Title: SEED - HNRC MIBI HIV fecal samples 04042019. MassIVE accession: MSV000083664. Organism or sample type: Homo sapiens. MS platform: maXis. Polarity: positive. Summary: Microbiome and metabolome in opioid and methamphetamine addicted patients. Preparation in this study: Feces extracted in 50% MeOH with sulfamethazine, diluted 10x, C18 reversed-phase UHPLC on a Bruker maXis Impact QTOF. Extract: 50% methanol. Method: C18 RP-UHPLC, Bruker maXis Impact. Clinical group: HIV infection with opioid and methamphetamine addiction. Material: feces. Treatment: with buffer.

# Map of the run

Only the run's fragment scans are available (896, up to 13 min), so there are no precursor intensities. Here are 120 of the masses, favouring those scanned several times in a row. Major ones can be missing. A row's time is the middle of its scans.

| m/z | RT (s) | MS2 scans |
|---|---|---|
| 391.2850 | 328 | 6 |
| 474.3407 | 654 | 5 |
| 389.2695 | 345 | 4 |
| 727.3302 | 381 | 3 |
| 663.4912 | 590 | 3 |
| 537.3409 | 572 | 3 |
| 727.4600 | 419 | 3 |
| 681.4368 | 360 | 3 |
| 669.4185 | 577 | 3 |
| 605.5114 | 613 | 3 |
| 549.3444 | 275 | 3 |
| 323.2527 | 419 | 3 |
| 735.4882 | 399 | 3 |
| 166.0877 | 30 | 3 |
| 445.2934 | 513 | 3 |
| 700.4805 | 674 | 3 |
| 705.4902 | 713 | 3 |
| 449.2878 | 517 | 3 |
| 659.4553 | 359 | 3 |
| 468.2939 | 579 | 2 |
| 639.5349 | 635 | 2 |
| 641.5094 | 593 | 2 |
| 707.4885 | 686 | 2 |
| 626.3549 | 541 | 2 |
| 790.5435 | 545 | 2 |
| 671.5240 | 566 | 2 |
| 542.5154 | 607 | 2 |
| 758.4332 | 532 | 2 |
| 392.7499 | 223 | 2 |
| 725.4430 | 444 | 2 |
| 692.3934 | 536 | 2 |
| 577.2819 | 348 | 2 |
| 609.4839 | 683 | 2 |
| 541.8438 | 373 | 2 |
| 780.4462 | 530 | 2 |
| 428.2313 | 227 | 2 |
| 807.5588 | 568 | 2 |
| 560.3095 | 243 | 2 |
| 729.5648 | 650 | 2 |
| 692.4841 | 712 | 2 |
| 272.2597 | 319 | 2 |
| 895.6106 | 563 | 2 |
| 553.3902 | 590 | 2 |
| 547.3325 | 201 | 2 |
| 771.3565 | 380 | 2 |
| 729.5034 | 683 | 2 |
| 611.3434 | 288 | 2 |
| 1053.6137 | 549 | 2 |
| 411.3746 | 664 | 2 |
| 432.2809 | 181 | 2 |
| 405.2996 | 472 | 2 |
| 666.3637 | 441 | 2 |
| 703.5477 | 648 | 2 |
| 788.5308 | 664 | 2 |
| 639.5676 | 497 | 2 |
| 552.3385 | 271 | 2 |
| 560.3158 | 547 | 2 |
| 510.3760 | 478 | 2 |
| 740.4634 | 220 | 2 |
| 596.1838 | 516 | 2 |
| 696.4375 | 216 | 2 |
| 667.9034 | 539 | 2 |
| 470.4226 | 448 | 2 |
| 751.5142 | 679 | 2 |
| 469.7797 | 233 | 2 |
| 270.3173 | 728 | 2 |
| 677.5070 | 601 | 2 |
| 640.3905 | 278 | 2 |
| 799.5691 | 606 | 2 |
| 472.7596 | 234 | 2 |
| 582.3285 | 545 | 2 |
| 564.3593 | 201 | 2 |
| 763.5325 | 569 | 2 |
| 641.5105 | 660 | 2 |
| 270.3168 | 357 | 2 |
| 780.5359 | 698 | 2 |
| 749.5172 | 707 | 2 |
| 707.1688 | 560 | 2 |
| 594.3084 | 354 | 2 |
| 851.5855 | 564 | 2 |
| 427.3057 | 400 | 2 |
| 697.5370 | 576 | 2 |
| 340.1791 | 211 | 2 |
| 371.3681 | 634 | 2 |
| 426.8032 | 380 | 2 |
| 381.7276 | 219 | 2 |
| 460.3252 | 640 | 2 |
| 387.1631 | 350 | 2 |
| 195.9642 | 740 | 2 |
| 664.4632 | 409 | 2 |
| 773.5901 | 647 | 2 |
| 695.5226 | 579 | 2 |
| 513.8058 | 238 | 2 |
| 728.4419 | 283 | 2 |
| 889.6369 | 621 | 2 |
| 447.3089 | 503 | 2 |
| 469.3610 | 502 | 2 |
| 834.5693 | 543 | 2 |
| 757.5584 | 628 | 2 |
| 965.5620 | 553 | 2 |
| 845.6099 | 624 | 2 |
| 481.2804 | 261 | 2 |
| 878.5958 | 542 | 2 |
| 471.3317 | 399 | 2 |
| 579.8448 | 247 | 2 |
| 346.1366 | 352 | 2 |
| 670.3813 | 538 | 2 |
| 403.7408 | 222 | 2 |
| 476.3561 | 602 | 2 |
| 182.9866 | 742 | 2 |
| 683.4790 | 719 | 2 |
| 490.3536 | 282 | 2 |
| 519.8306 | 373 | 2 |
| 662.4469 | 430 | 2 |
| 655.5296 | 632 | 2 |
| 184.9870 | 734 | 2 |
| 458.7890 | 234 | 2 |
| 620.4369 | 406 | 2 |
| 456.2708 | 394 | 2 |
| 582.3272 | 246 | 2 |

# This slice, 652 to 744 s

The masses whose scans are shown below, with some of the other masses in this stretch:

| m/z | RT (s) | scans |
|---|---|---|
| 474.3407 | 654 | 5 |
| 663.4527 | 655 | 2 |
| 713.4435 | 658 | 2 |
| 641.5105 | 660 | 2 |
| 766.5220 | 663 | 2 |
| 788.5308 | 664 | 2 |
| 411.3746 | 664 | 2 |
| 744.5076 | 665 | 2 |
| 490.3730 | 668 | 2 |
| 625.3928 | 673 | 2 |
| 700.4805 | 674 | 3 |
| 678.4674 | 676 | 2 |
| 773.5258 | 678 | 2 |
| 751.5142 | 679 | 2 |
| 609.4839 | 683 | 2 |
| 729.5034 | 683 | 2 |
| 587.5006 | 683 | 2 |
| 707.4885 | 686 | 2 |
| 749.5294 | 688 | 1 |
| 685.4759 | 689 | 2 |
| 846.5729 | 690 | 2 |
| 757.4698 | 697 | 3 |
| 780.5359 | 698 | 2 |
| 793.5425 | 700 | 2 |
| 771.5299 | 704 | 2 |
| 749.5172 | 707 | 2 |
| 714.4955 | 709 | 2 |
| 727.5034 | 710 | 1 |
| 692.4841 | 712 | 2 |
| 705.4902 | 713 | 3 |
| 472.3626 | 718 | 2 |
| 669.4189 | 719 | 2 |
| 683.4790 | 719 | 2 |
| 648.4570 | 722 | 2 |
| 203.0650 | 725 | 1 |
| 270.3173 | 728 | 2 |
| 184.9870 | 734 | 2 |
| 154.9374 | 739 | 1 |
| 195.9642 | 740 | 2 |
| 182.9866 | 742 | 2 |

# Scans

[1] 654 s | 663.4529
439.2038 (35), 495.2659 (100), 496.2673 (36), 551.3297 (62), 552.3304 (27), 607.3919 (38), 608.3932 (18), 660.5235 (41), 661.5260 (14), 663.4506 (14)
Composition C42H64O4P+; not identified further. This scan alone may not settle the call.

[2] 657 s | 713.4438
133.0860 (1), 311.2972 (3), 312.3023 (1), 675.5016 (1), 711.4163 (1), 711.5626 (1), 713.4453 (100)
Ion formula probably C36H66NaO12+. This ion alone may not settle the call.
Peak assignments:
- m/z 133.0860 C6H13O3+
- m/z 311.2972 C20H39O2+
- m/z 713.4453 precursor

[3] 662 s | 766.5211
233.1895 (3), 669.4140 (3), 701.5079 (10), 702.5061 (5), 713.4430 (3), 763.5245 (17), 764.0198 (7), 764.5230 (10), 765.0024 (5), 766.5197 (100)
Mass differences fit CH2O2 + H2O to 702.5061.

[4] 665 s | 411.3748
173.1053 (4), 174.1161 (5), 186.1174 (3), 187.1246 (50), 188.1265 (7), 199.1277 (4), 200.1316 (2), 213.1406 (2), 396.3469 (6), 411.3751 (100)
Ion formula probably C28H47N2+. This scan alone may not settle the call.
Peak assignments:
- m/z 187.1246 C12H15N2+
- m/z 213.1406 C14H17N2+ (loss of C14H30)
- m/z 411.3751 precursor

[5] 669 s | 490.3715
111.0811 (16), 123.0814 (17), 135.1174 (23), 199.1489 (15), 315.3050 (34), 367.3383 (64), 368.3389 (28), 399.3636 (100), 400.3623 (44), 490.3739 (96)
Unknown.

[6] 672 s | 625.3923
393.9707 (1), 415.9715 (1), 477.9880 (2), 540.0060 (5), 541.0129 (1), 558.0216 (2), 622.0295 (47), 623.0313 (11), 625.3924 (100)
Ion formula probably C32H58NaO10+. This ion alone may not settle the call.

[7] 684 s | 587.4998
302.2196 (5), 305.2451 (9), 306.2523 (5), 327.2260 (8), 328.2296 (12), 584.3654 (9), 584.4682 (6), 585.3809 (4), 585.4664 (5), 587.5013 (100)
Ion formula probably C36H68NaO4+.

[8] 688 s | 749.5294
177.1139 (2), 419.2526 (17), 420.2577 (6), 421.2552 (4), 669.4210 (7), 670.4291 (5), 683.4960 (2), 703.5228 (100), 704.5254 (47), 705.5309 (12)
Tentative formulas, best first: C49H69N2O4+, score 0.13.

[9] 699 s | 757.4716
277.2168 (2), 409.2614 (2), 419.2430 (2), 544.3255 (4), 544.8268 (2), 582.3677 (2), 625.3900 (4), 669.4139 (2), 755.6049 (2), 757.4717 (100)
Ion C38H70NaO13+, likely [M+Na]+ of C38H70O13; structure open. This ion alone may not settle the call.
Peak assignments:
- m/z 419.2430 C22H36NaO6+
- m/z 757.4717 precursor

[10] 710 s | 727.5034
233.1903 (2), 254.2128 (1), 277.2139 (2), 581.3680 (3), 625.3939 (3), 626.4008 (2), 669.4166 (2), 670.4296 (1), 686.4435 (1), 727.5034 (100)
No annotation.

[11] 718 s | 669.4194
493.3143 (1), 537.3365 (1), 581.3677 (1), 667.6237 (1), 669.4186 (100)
Composition C34H62NaO11+; not identified further. This ion alone may not settle the call.

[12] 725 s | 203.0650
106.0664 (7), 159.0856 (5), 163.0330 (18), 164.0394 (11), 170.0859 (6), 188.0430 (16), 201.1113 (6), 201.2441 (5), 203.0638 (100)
Ion C11H11N2S+, likely [M+H]+ of C11H10N2S; structure open. Class: Benzimidazoles.
Chance of each structure:
- 1,6-dimethyl-[1,3]thiazolo[3,2-a]benzimidazole, Cc1ccc2c(c1)nc1scc(C)n12 as [M+H]+, p=0.27
- 1,4-dimethyl-[1,3]thiazolo[3,2-a]benzimidazol-4-ium, Cc1csc2n1c1ccccc1[n+]2C as [M]+, p=0.15
- Cc1ccc2nc3scc(C)n3c2c1 as [M+H]+ (in silico), p=0.10
- not listed, p=0.48
Peak assignments:
- m/z 106.0664 C7H8N+ (loss of C4H3NS)
- m/z 163.0330 C8H7N2S+ (loss of C3H4)
- m/z 170.0859 C11H10N2+•
- m/z 188.0430 C10H8N2S+•
- m/z 203.0638 precursor

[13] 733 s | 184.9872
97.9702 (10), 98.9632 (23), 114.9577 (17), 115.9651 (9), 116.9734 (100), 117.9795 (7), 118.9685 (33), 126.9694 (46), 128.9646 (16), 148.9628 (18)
Reads as inorganic or metal-containing ion.

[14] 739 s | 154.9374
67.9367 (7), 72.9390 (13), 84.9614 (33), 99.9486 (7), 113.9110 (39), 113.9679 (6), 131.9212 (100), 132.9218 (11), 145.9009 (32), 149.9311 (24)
Reads as inorganic or metal-containing ion.

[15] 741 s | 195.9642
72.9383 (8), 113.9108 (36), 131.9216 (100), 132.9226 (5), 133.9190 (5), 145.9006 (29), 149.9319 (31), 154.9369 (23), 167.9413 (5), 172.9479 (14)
Reads as inorganic or metal-containing ion.

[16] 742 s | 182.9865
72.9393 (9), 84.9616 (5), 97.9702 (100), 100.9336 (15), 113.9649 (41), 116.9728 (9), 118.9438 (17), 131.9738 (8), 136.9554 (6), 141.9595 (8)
Reads as inorganic or metal-containing ion.

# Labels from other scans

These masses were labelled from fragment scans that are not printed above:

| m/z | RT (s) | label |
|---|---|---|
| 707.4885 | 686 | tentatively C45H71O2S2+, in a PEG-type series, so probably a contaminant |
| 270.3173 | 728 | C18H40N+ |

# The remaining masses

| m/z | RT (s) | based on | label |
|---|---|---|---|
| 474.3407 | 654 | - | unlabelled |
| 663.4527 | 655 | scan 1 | probably C42H64O4P+ |
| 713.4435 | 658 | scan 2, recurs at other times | tentatively C36H66NaO12+ (perhaps background, or a peak's tail) |
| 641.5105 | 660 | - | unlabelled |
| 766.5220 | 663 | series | probably a PEG-type polymer or detergent, in a series with steps of C2H4O |
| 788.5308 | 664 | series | probably a PEG-type polymer or detergent, in a series with steps of C2H4O |
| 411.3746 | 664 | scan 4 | tentatively C28H47N2+ |
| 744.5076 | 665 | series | probably a PEG-type polymer or detergent, in a series with steps of C2H4O |
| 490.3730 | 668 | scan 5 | unlabelled |
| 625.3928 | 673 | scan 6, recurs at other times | tentatively C32H58NaO10+ (perhaps background, or a peak's tail) |
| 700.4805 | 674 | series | probably a PEG-type polymer or detergent, in a series with steps of C2H4O |
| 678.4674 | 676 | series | probably a PEG-type polymer or detergent, in a series with steps of C2H4O |
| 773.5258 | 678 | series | probably a PEG-type polymer or detergent, in a series with steps of C2H4O |
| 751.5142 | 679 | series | probably a PEG-type polymer or detergent, in a series with steps of C2H4O |
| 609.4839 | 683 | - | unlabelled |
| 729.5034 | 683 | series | probably a PEG-type polymer or detergent, in a series with steps of C2H4O |
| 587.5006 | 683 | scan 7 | tentatively C36H68NaO4+ |
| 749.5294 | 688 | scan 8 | unlabelled |
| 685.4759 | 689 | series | probably a PEG-type polymer or detergent, in a series with steps of C2H4O |
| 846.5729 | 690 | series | probably a PEG-type polymer or detergent, in a series with steps of C2H4O |
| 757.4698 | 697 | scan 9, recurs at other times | probably C38H70O13 [M+Na]+ (perhaps background, or a peak's tail) |
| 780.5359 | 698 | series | probably a PEG-type polymer or detergent, in a series with steps of C2H4O |
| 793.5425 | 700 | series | probably a PEG-type polymer or detergent, in a series with steps of C2H4O |
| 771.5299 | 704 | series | probably a PEG-type polymer or detergent, in a series with steps of C2H4O |
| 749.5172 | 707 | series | probably a PEG-type polymer or detergent, in a series with steps of C2H4O |
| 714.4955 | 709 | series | probably a PEG-type polymer or detergent, in a series with steps of C2H4O |
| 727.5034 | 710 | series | probably a PEG-type polymer or detergent, in a series with steps of C2H4O |
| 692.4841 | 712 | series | probably a PEG-type polymer or detergent, in a series with steps of C2H4O |
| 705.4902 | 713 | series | probably a PEG-type polymer or detergent, in a series with steps of C2H4O |
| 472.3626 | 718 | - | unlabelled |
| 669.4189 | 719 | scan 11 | probably C34H62NaO11+ |
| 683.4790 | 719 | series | probably a PEG-type polymer or detergent, in a series with steps of C2H4O |
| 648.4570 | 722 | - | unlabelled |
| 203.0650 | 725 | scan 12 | probably C11H10N2S [M+H]+ |
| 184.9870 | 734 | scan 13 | probably an inorganic or metal-containing ion |
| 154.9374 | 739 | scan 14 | probably an inorganic or metal-containing ion |
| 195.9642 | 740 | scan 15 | probably an inorganic or metal-containing ion |
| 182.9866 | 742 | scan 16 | probably an inorganic or metal-containing ion |